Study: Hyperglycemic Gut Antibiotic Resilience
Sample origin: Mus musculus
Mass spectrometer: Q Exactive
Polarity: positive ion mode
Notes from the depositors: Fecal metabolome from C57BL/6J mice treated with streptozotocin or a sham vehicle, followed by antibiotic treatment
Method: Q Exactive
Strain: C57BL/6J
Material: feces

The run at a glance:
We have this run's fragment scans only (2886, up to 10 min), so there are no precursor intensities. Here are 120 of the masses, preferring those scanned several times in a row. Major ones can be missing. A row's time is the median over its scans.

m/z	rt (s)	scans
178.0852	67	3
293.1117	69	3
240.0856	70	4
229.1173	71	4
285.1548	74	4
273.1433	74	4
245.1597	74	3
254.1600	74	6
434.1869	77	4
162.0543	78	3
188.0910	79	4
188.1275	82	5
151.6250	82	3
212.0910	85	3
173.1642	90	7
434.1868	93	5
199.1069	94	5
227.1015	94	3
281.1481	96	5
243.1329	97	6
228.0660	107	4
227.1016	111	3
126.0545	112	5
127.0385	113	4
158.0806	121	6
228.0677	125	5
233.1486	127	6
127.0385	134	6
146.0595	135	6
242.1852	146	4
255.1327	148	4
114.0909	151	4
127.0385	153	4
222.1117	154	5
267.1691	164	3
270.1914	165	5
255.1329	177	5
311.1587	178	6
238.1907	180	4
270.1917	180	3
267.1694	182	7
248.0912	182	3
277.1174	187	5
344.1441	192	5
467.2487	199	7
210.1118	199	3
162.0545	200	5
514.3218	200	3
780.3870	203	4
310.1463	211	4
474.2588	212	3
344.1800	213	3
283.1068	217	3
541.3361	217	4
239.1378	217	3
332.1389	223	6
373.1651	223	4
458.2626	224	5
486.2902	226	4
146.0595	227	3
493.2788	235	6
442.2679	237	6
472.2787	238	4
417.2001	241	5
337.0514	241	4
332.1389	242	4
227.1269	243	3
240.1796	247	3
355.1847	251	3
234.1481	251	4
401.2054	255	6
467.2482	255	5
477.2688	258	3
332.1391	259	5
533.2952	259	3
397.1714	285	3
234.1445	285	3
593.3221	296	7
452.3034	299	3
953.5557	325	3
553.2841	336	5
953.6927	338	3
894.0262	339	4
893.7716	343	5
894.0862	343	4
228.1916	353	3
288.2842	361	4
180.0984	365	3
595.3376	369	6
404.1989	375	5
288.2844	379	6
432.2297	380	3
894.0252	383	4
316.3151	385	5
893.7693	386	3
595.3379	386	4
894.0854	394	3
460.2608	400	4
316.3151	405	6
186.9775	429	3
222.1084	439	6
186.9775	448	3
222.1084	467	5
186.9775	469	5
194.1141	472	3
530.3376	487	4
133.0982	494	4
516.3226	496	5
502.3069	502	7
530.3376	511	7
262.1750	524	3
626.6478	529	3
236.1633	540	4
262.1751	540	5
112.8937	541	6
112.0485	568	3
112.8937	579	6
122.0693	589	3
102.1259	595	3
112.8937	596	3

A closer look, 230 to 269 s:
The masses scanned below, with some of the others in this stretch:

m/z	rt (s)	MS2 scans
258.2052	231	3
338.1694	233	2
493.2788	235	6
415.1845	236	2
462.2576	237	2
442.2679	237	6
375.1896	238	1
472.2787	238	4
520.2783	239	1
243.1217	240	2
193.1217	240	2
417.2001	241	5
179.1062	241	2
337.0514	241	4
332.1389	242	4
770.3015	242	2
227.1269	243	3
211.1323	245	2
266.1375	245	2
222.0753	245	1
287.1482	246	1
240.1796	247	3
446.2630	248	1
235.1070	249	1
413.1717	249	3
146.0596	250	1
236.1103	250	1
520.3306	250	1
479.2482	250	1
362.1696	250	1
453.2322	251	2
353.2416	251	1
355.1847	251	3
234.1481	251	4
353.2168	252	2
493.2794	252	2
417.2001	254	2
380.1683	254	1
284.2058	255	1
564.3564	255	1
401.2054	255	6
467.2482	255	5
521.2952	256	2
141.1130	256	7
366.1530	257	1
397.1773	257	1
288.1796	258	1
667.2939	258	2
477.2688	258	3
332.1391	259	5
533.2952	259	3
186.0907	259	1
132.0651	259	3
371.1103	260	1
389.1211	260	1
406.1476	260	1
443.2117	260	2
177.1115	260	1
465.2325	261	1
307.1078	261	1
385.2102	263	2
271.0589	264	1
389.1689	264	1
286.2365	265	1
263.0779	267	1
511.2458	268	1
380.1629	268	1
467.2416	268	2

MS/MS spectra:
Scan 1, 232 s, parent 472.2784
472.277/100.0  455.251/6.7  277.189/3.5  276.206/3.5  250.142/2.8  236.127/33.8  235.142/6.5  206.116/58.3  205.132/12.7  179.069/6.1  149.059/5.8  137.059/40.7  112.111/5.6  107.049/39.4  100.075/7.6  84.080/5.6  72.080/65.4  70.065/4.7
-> Ion C26H38N3O5+, likely [M+H]+ of C26H37N3O5; structure open. Likely class: Phenols.
Peak formulas, by exact mass:
- 70.065 C4H8N+
- 72.080 C4H10N+
- 84.080 C5H10N+
- 100.075 C5H10NO+
- 107.049 C7H7O+
- 112.111 C7H14N+
- 137.059 C8H9O2+
- 149.059 C9H9O2+
- 179.069 C10H11O3+
- 205.132 C12H17N2O+
- 206.116 C12H16NO2+
- 235.142 C13H19N2O2+
- 236.127 C13H18NO3+
- 250.142 C14H20NO3+
- 276.206 C16H26N3O+ (C10H12O4 lost)
- 277.189 C16H25N2O2+ (C10H13NO3 lost)
- 455.251 C26H35N2O5+ (NH3 lost)
- 472.277 precursor
Possible structures for C26H37N3O5 [M+H]+ (probability):
- COc1cc(CCC(=O)NCCCN(CCCCN)C(=O)CCc2ccc(O)cc2)ccc1O (in silico): 0.12
- COc1cc(CCC(=O)N(CCCCN)CCCNC(=O)CCc2ccc(O)cc2)ccc1O (in silico): 0.05
- something else: 0.83

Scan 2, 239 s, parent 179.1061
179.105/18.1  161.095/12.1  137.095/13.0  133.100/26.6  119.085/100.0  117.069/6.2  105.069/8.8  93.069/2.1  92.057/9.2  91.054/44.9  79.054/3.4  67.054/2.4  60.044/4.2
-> The ion is C11H15O2+.
Peak formulas, by exact mass:
- 91.054 C7H7+ (C4H8O2 lost)
- 105.069 C8H9+ (C3H6O2 lost)
- 117.069 C9H9+ (C2H6O2 lost)
- 119.085 C9H11+ (C2H4O2 lost)
- 133.100 C10H13+ (CH2O2 lost)
- 137.095 C9H13O+ (C2H2O lost)
- 161.095 C11H13O+ (H2O lost)
- 179.105 precursor

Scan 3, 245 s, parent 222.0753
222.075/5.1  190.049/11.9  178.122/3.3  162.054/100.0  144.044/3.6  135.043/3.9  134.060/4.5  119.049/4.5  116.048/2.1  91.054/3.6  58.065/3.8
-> Ion C11H12NO4+, likely [M+H]+ of C11H11NO4; structure open.
Peak formulas, by exact mass:
- 119.049 C8H7O+ (C3H5NO3 lost)
- 134.060 C8H8NO+ (C3H4O3 lost)
- 162.054 C9H8NO2+ (C2H4O2 lost)
- 190.049 C10H8NO3+ (CH4O lost)
- 222.075 precursor
Possible structures for C11H11NO4 [M+H]+ (probability):
- Methyl 5-hydroxyoxindole-3-acetate, COC(=O)CC1C(=O)Nc2ccc(O)cc21: 0.12
- something else: 0.88

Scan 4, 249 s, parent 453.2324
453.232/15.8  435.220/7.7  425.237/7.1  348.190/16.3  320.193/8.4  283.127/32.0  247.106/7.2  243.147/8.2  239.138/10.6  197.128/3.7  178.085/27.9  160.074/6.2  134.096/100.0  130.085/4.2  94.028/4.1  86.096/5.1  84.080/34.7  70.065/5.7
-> Tentative composition C21H33N4O7+.
Peak formulas, by exact mass:
- 70.065 C4H8N+
- 84.080 C5H10N+
- 86.096 C5H12N+
- 94.028 C5H4NO+
- 130.085 C6H12NO2+
- 134.096 C9H12N+
- 160.074 C10H10NO+
- 178.085 C10H12NO2+
- 239.138 C12H19N2O3+
- 243.147 C15H19N2O+
- 247.106 C13H15N2O3+
- 283.127 C13H19N2O5+ (C8H14N2O2 lost)
- 320.193 C17H26N3O3+ (C4H7NO4 lost)
- 348.190 C18H26N3O4+ (C3H7NO3 lost)
- 425.237 C20H33N4O6+ (CO lost)
- 435.220 C21H31N4O6+ (H2O lost)
- 453.232 precursor

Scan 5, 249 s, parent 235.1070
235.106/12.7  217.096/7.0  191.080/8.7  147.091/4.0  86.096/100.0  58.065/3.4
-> Tentative composition C12H15N2O3+. This spectrum alone may not be enough to confirm it.

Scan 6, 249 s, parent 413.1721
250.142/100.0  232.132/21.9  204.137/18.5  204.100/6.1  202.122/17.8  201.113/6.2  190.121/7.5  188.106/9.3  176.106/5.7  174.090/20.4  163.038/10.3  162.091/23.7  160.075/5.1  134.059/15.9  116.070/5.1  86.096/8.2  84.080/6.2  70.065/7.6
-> Ion C22H25N2O6+, likely [M+H]+ of C22H24N2O6; structure open. Likely class: Cinnamic acids and derivatives. This scan alone may not settle the call.
Peak formulas, by exact mass:
- 70.065 C4H8N+
- 84.080 C5H10N+
- 86.096 C5H12N+
- 116.070 C5H10NO2+
- 134.059 C8H8NO+
- 160.075 C10H10NO+
- 162.091 C10H12NO+
- 163.038 C9H7O3+
- 174.090 C11H12NO+
- 176.106 C11H14NO+
- 188.106 C12H14NO+
- 190.121 C12H16NO+
- 202.122 C13H16NO+
- 204.100 C12H14NO2+
- 204.137 C13H18NO+
- 232.132 C14H18NO2+ (C8H7NO4 lost)
- 250.142 C14H20NO3+ (C8H5NO3 lost)
Possible structures for C22H24N2O6 [M+H]+ (probability):
- Dicaffeoylputrescine, O=C(C=Cc1ccc(O)c(O)c1)NCCCCNC(=O)C=Cc1ccc(O)c(O)c1: 0.47
- NCCCCN(C(=O)C=Cc1ccc(O)c(O)c1)C(=O)C=Cc1ccc(O)c(O)c1: 0.04
- something else: 0.49

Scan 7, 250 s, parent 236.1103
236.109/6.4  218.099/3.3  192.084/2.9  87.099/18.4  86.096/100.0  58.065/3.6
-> Formula only (level 4): C13H17NOS, [M+H]+.
Peak formulas, by exact mass:
- 86.096 C5H12N+ (C8H6OS lost)
- 236.109 precursor

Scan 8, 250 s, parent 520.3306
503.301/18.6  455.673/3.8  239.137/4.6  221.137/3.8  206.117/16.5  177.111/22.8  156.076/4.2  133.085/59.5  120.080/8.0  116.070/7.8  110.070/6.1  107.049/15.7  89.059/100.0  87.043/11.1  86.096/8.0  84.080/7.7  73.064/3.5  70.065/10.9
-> The ion is C22H50NO12+. Likely class: Organooxygen compounds.
Peak formulas, by exact mass:
- 87.043 C4H7O2+
- 89.059 C4H9O2+
- 107.049 C7H7O+
- 133.085 C6H13O3+
- 177.111 C8H17O4+
- 206.117 C12H16NO2+
- 503.301 C22H47O12+ (NH3 lost)

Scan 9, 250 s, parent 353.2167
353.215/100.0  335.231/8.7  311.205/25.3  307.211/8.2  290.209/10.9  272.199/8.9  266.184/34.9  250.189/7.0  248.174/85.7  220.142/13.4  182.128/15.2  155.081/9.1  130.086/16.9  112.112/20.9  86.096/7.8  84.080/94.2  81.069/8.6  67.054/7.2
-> Tentative composition C17H29N4O4+.
Peak formulas, by exact mass:
- 67.054 C5H7+
- 81.069 C6H9+
- 84.080 C5H10N+
- 86.096 C5H12N+
- 112.112 C7H14N+
- 130.086 C6H12NO2+
- 155.081 C7H11N2O2+ (C10H18N2O2 lost)
- 182.128 C9H16N3O+ (C8H13NO3 lost)
- 220.142 C12H18N3O+ (C5H11NO3 lost)
- 248.174 C14H22N3O+ (C3H7NO3 lost)
- 250.189 C14H24N3O+ (C3H5NO3 lost)
- 266.184 C14H24N3O2+ (C3H5NO2 lost)
- 290.209 C16H26N4O+•
- 307.211 C16H27N4O2+ (CH2O2 lost)
- 311.205 C15H27N4O3+ (C2H2O lost)
- 353.215 precursor

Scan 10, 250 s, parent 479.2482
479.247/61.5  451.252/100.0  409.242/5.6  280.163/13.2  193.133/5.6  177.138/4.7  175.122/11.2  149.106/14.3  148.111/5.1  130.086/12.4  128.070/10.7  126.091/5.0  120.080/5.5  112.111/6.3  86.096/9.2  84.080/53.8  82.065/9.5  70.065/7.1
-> Ion C21H36N4NaO7+, likely [M+Na]+ of C21H36N4O7; structure open. This ion alone may not settle the call.
Peak formulas, by exact mass:
- 70.065 C4H8N+
- 82.065 C5H8N+
- 84.080 C5H10N+
- 86.096 C5H12N+
- 112.111 C7H14N+
- 120.080 C8H10N+
- 126.091 C7H12NO+
- 128.070 C6H10NO2+
- 130.086 C6H12NO2+
- 148.111 C10H14N+
- 149.106 C9H13N2+
- 175.122 C11H15N2+
- 177.138 C11H17N2+
- 193.133 C11H17N2O+
- 451.252 C20H36N4NaO6+ (CO lost)
- 479.247 precursor

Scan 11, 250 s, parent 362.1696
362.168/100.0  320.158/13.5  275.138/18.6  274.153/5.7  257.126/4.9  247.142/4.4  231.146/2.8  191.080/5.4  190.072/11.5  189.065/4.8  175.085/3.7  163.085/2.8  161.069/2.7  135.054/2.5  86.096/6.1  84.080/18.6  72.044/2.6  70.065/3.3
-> Tentative composition C18H24N3O5+. This scan alone may not settle the call.
Peak formulas, by exact mass:
- 70.065 C4H8N+
- 72.044 C3H6NO+
- 84.080 C5H10N+
- 86.096 C5H12N+
- 135.054 C7H7N2O+
- 161.069 C9H9N2O+
- 163.085 C9H11N2O+ (C9H13NO4 lost)
- 175.085 C10H11N2O+ (C8H13NO4 lost)
- 189.065 C10H9N2O2+ (C8H15NO3 lost)
- 190.072 C10H10N2O2+•
- 191.080 C10H11N2O2+ (C8H13NO3 lost)
- 231.146 C14H19N2O+ (C4H5NO4 lost)
- 247.142 C14H19N2O2+ (C4H5NO3 lost)
- 257.126 C15H17N2O2+ (C3H7NO3 lost)
- 274.153 C15H20N3O2+ (C3H4O3 lost)
- 275.138 C15H19N2O3+ (C3H5NO2 lost)
- 320.158 C16H22N3O4+ (C2H2O lost)
- 362.168 precursor

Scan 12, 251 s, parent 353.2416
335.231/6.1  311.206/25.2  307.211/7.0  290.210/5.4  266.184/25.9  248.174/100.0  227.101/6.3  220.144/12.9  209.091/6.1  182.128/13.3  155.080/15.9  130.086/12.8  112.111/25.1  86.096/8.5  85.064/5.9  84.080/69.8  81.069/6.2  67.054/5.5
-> Fragments with one fitting formula: 112.111 C7H14N+, 86.096 C5H12N+, 84.080 C5H10N+, 81.069 C6H9+, 67.054 C5H7+. Commonly read as 84.080 (lysine or pipecolate immonium), though other structures fit. Tentative formulas, best first: C19H33N2O4+, score 0.37.

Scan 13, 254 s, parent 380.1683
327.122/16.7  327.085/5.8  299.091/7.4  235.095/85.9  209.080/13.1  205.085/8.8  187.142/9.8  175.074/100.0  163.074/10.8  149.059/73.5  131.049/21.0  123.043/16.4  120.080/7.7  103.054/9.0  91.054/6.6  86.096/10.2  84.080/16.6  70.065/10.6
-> Ion C19H26NO7+, likely [M+NH4]+ of C19H22O7; structure open.
Peak formulas, by exact mass:
- 91.054 C7H7+
- 103.054 C8H7+
- 123.043 C7H7O2+
- 131.049 C9H7O+
- 149.059 C9H9O2+
- 163.074 C10H11O2+
- 175.074 C11H11O2+
- 205.085 C12H13O3+ (C7H13NO4 lost)
- 209.080 C11H13O4+ (C8H13NO3 lost)
- 235.095 C13H15O4+ (C6H11NO3 lost)
- 299.091 C17H15O5+
- 327.122 C19H19O5+ (2 H2O + NH3 lost)

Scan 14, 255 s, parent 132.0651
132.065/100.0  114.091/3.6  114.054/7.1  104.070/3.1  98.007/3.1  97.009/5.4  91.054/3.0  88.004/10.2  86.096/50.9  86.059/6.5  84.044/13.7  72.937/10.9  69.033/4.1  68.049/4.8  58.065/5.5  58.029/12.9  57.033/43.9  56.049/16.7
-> The ion is C5H10NO3+. Possibly formed in the source.
Peak formulas, by exact mass:
- 56.049 C3H6N+ (C2H4O3 lost)
- 57.033 C3H5O+ (C2H5NO2 lost)
- 58.029 C2H4NO+ (C3H6O2 lost)
- 58.065 C3H8N+ (C2H2O3 lost)
- 68.049 C4H6N+ (CH2O2 + H2O lost)
- 69.033 C4H5O+ (CH5NO2 lost)
- 84.044 C4H6NO+ (CH4O2 lost)
- 86.059 C4H8NO+ (CH2O2 lost)
- 104.070 C4H10NO2+ (CO lost)
- 114.054 C5H8NO2+ (H2O lost)
- 132.065 precursor

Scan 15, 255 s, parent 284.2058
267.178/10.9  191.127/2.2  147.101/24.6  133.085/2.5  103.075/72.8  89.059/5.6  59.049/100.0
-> Likely 2,5,8,11,14,17-Hexaoxaoctadecane, COCCOCCOCCOCCOCCOC (C12H26O6, [M+NH4]+). Likely class: Organooxygen compounds.
Peak formulas, by exact mass:
- 59.049 C3H7O+
- 89.059 C4H9O2+
- 103.075 C5H11O2+
- 147.101 C7H15O3+
- 267.178 C12H27O6+ (NH3 lost)
Possible structures for C12H26O6 [M+NH4]+ (probability):
- 2,5,8,11,14,17-Hexaoxaoctadecane, COCCOCCOCCOCCOCCOC: 0.86
- something else: 0.14

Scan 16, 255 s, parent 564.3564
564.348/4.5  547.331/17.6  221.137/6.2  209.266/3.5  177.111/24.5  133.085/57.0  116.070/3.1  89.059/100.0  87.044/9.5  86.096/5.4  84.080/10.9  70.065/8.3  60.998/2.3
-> The ion is C24H54NO13+. Likely class: Organooxygen compounds.
Peak formulas, by exact mass:
- 87.044 C4H7O2+
- 89.059 C4H9O2+
- 133.085 C6H13O3+
- 177.111 C8H17O4+
- 221.137 C10H21O5+
- 547.331 C24H51O13+ (NH3 lost)

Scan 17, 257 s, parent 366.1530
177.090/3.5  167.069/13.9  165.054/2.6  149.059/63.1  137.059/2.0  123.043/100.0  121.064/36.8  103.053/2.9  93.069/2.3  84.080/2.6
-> Ion C18H24NO7+, likely [M+NH4]+ of C18H20O7; structure open. This scan alone may not settle the call.
Peak formulas, by exact mass:
- 121.064 C8H9O+
- 123.043 C7H7O2+
- 149.059 C9H9O2+
- 167.069 C9H11O3+ (C9H13NO4 lost)

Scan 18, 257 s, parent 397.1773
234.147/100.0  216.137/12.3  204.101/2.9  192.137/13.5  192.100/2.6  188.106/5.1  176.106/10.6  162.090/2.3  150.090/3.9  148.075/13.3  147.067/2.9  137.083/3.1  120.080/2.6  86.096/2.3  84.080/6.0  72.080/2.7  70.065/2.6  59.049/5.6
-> Tentative composition C19H29N2O5S+.
Peak formulas, by exact mass:
- 59.049 C3H7O+
- 84.080 C5H10N+
- 148.075 C9H10NO+
- 176.106 C11H14NO+
- 188.106 C12H14NO+
- 192.137 C12H18NO+
- 216.137 C14H18NO+ (C5H11NO4S lost)
- 234.147 C14H20NO2+ (C5H9NO3S lost)

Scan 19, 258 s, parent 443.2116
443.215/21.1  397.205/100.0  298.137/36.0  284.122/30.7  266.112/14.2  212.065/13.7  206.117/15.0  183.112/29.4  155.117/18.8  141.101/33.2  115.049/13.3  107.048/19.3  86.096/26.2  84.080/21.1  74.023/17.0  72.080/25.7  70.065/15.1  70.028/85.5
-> Ion C19H31N4O8+, likely [M+H]+ of C19H30N4O8; structure open.
Peak formulas, by exact mass:
- 70.028 C3H4NO+
- 70.065 C4H8N+
- 72.080 C4H10N+
- 74.023 C2H4NO2+
- 84.080 C5H10N+
- 86.096 C5H12N+
- 107.048 C7H7O+
- 115.049 C4H7N2O2+
- 141.101 C7H13N2O+
- 155.117 C8H15N2O+
- 183.112 C9H15N2O2+
- 206.117 C12H16NO2+
- 212.065 C8H10N3O4+
- 266.112 C12H16N3O4+ (C7H15NO4 lost)
- 284.122 C12H18N3O5+ (C7H13NO3 lost)
- 298.137 C13H20N3O5+ (C6H11NO3 lost)
- 397.205 C18H29N4O6+ (CH2O2 lost)
- 443.215 precursor

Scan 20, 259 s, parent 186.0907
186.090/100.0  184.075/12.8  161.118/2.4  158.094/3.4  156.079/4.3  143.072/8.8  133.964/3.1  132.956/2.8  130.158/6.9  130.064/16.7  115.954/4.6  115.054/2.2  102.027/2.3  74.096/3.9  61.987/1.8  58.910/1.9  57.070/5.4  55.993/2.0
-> Neutral losses: CO to 158.094, CH2O to 156.079. Tentative formulas, best first: C12H12NO+, score 0.71. Assuming C12H12NO+: assigned ions: 156.079 C11H10N+, 130.064 C9H8N+, 115.054 C9H7+.

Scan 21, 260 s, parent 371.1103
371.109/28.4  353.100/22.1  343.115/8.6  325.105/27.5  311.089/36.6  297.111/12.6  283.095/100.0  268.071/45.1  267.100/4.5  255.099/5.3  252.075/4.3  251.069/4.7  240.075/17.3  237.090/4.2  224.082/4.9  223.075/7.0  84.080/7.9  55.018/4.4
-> Comes out with scan 17, and the two masses fit one molecule, C18H20O7, as [M+NH4]+ there and [M+Na]+ here. From this scan alone: Ion C20H19O7+, likely [M+H]+ of C20H18O7; structure open.
Peak formulas, by exact mass:
- 55.018 C3H3O+
- 223.075 C15H11O2+ (C5H8O5 lost)
- 237.090 C16H13O2+ (C4H6O5 lost)
- 240.075 C15H12O3+•
- 251.069 C16H11O3+ (C4H8O4 lost)
- 255.099 C16H15O3+ (C4H4O4 lost)
- 267.100 C17H15O3+ (C3H4O4 lost)
- 268.071 C16H12O4+•
- 283.095 C17H15O4+ (C3H4O3 lost)
- 297.111 C18H17O4+ (C2H2O3 lost)
- 311.089 C18H15O5+ (C2H4O2 lost)
- 325.105 C19H17O5+ (CH2O2 lost)
- 343.115 C19H19O6+ (CO lost)
- 353.100 C20H17O6+ (H2O lost)
- 371.109 precursor
Possible structures for C20H18O7 [M+H]+ (probability):
- COc1cc(-c2oc3c(OC)cc(CCC(=O)O)cc3c2C=O)ccc1O (in silico): 0.05
- COc1cc(-c2oc3cc(OC)c(CCC(=O)O)cc3c2C=O)ccc1O (in silico): 0.05
- something else: 0.90

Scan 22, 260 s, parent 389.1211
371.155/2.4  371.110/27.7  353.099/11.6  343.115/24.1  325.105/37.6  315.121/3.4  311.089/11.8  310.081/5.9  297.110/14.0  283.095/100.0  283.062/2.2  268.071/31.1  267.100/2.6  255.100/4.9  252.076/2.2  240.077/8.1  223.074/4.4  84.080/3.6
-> Ion C20H21O8+, likely [M+H]+ of C20H20O8; structure open.
Peak formulas, by exact mass:
- 223.074 C15H11O2+ (C5H10O6 lost)
- 255.100 C16H15O3+ (C4H6O5 lost)
- 268.071 C16H12O4+•
- 283.095 C17H15O4+ (C3H6O4 lost)
- 297.110 C18H17O4+ (C2H4O4 lost)
- 311.089 C18H15O5+ (C2H6O3 lost)
- 325.105 C19H17O5+ (CH2O2 + H2O lost)
- 343.115 C19H19O6+ (CH2O2 lost)
- 353.099 C20H17O6+ (2 H2O lost)
- 371.110 C20H19O7+ (H2O lost)

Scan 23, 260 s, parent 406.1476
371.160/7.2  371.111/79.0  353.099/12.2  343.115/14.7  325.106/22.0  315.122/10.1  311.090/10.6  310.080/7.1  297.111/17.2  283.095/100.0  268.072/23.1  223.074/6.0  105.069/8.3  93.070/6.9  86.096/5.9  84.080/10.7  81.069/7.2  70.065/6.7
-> Comes out with scan 22, and together they fit one molecule, C20H20O8, as [M+H]+ there and [M+NH4]+ here. That would make the ion C20H24NO8+.
Peak formulas, by exact mass:
- 81.069 C6H9+
- 93.070 C7H9+
- 105.069 C8H9+
- 223.074 C15H11O2+ (C5H13NO6 lost)
- 268.072 C16H12O4+•
- 283.095 C17H15O4+ (C3H9NO4 lost)
- 297.111 C18H17O4+ (C2H7NO4 lost)
- 311.090 C18H15O5+
- 315.122 C18H19O5+ (C2H5NO3 lost)
- 325.106 C19H17O5+
- 343.115 C19H19O6+ (CH5NO2 lost)
- 353.099 C20H17O6+ (2 H2O + NH3 lost)
- 371.111 C20H19O7+ (H2O + NH3 lost)

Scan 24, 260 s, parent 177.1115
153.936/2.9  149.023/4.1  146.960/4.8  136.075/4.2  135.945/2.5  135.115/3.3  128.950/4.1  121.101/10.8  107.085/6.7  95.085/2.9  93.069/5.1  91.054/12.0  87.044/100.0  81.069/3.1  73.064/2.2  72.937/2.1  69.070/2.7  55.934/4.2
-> Ion C8H17O4+, likely [M+H]+ of C8H16O4; structure open.
Peak formulas, by exact mass:
- 87.044 C4H7O2+ (C4H10O2 lost)
- 91.054 C7H7+
- 93.069 C7H9+
Possible structures for C8H16O4 [M+H]+ (probability):
- 2-(2-ethoxyethoxy)ethyl acetate, CCOCCOCCOC(C)=O: 0.46
- something else: 0.54

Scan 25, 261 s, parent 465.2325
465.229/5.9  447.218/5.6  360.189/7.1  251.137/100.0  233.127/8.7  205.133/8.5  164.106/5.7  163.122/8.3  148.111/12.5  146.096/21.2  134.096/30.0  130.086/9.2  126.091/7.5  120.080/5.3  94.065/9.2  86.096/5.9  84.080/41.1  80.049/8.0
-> Fragments with one fitting formula: 163.122 C10H15N2+, 148.111 C10H14N+, 146.096 C10H12N+, 134.096 C9H12N+, 120.080 C8H10N+, 94.065 C6H8N+, 86.096 C5H12N+, 84.080 C5H10N+, 80.049 C5H6N+. Commonly read as 84.080 (lysine or pipecolate immonium), though other structures fit.

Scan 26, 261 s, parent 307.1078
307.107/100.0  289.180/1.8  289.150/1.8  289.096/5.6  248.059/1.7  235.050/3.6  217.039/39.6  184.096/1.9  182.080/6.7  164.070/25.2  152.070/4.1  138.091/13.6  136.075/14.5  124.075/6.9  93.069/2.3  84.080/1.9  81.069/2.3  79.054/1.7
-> Neutral losses: H2O to 289.096. Tentative formulas, best first: C18H15N2O3+, score 0.81. Top candidate: [M+H]+ of C18H14N2O3. Assuming C18H15N2O3+: assigned ions: 289.096 C18H13N2O2+, 164.070 C9H10NO2+, 152.070 C8H10NO2+, 136.075 C8H10NO+, 93.069 C7H9+, 81.069 C6H9+, 79.054 C6H7+.

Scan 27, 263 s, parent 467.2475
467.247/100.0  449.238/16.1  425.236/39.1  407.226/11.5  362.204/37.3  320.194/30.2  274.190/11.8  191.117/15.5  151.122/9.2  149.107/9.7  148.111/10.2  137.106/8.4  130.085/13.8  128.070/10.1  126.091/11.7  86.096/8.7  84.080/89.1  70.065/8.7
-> Tentative composition C22H35N4O7+. This scan alone may not settle the call.
Peak formulas, by exact mass:
- 70.065 C4H8N+
- 84.080 C5H10N+
- 86.096 C5H12N+
- 126.091 C7H12NO+
- 128.070 C6H10NO2+
- 130.085 C6H12NO2+
- 137.106 C8H13N2+
- 148.111 C10H14N+
- 149.107 C9H13N2+
- 151.122 C9H15N2+
- 191.117 C11H15N2O+
- 274.190 C16H24N3O+ (C6H11NO6 lost)
- 320.194 C17H26N3O3+ (C5H9NO4 lost)
- 362.204 C19H28N3O4+ (C3H7NO3 lost)
- 407.226 C20H31N4O5+ (C2H4O2 lost)
- 425.236 C20H33N4O6+ (C2H2O lost)
- 449.238 C22H33N4O6+ (H2O lost)
- 467.247 precursor

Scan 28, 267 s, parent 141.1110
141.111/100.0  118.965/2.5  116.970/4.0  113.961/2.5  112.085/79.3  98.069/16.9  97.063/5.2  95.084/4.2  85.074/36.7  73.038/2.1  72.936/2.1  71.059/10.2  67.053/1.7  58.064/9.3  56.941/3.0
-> Fragments with one fitting formula: 71.059 C3H7N2+, 58.064 C3H8N+.

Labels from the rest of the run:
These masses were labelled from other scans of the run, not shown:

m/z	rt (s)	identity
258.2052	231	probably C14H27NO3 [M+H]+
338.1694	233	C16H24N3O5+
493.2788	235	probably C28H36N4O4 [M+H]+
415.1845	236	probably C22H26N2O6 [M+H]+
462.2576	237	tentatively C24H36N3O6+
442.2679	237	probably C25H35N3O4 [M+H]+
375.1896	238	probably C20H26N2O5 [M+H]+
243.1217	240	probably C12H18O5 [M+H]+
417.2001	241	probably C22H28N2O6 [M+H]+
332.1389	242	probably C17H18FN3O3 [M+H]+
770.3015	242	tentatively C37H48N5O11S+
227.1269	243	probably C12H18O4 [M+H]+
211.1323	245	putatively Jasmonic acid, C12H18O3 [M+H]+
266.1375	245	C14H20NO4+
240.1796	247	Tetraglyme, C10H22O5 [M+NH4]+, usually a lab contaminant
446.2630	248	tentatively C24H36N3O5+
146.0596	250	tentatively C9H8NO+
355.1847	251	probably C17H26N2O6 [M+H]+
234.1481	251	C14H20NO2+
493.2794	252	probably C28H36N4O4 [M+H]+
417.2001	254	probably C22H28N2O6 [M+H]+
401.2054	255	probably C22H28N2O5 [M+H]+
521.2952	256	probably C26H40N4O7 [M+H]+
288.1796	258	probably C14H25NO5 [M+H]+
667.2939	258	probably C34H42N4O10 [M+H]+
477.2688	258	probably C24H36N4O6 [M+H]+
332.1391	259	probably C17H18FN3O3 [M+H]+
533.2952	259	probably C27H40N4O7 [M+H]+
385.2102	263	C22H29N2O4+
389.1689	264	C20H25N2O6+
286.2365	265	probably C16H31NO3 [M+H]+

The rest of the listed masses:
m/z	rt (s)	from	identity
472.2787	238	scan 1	probably C26H37N3O5 [M+H]+
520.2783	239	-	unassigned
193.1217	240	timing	probably [M+H-H2O]+ of the molecule that gives 211.1323 (putatively Jasmonic acid)
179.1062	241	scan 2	C11H15O2+
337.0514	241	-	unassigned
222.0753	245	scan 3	probably C11H11NO4 [M+H]+
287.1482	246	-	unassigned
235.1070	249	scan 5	tentatively C12H15N2O3+
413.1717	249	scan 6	probably C22H24N2O6 [M+H]+
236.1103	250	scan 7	probably C13H17NOS [M+H]+
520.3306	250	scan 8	C22H50NO12+
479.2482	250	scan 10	probably C21H36N4O7 [M+Na]+
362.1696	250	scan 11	tentatively C18H24N3O5+
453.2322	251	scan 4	tentatively C21H33N4O7+
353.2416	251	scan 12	unassigned
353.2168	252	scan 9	tentatively C17H29N4O4+
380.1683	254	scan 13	probably C19H22O7 [M+NH4]+
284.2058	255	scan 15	likely 2,5,8,11,14,17-Hexaoxaoctadecane, C12H26O6 [M+NH4]+, usually a lab contaminant
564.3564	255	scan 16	C24H54NO13+
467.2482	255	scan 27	tentatively C22H35N4O7+
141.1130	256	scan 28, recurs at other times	unassigned (perhaps background, or a peak's tail)
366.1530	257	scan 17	probably C18H20O7 [M+NH4]+
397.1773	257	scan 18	tentatively C19H29N2O5S+
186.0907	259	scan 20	unassigned
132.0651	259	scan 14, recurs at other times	C5H10NO3+ (perhaps background, or a peak's tail)
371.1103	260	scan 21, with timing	probably C20H18O7 [M+H]+, though it may just be [M+Na]+ of the molecule that gives 366.1530 (C18H20O7)
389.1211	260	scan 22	probably C20H20O8 [M+H]+
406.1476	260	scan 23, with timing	probably [M+NH4]+ of the molecule that gives 389.1211 (C20H20O8)
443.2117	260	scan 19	probably C19H30N4O8 [M+H]+
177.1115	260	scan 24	probably C8H16O4 [M+H]+
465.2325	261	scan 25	unassigned
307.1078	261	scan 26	unassigned
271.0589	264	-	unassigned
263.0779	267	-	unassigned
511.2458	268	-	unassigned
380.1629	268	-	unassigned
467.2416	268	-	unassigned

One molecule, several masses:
- At 245 s, 2 masses probably come from one molecule, putatively Jasmonic acid (C12H18O3): 211.1323 [M+H]+ and 193.1217 [M+H-H2O]+.
- At 260 s, 2 masses probably come from one molecule, C20H20O8: 389.1211 [M+H]+ and 406.1476 [M+NH4]+.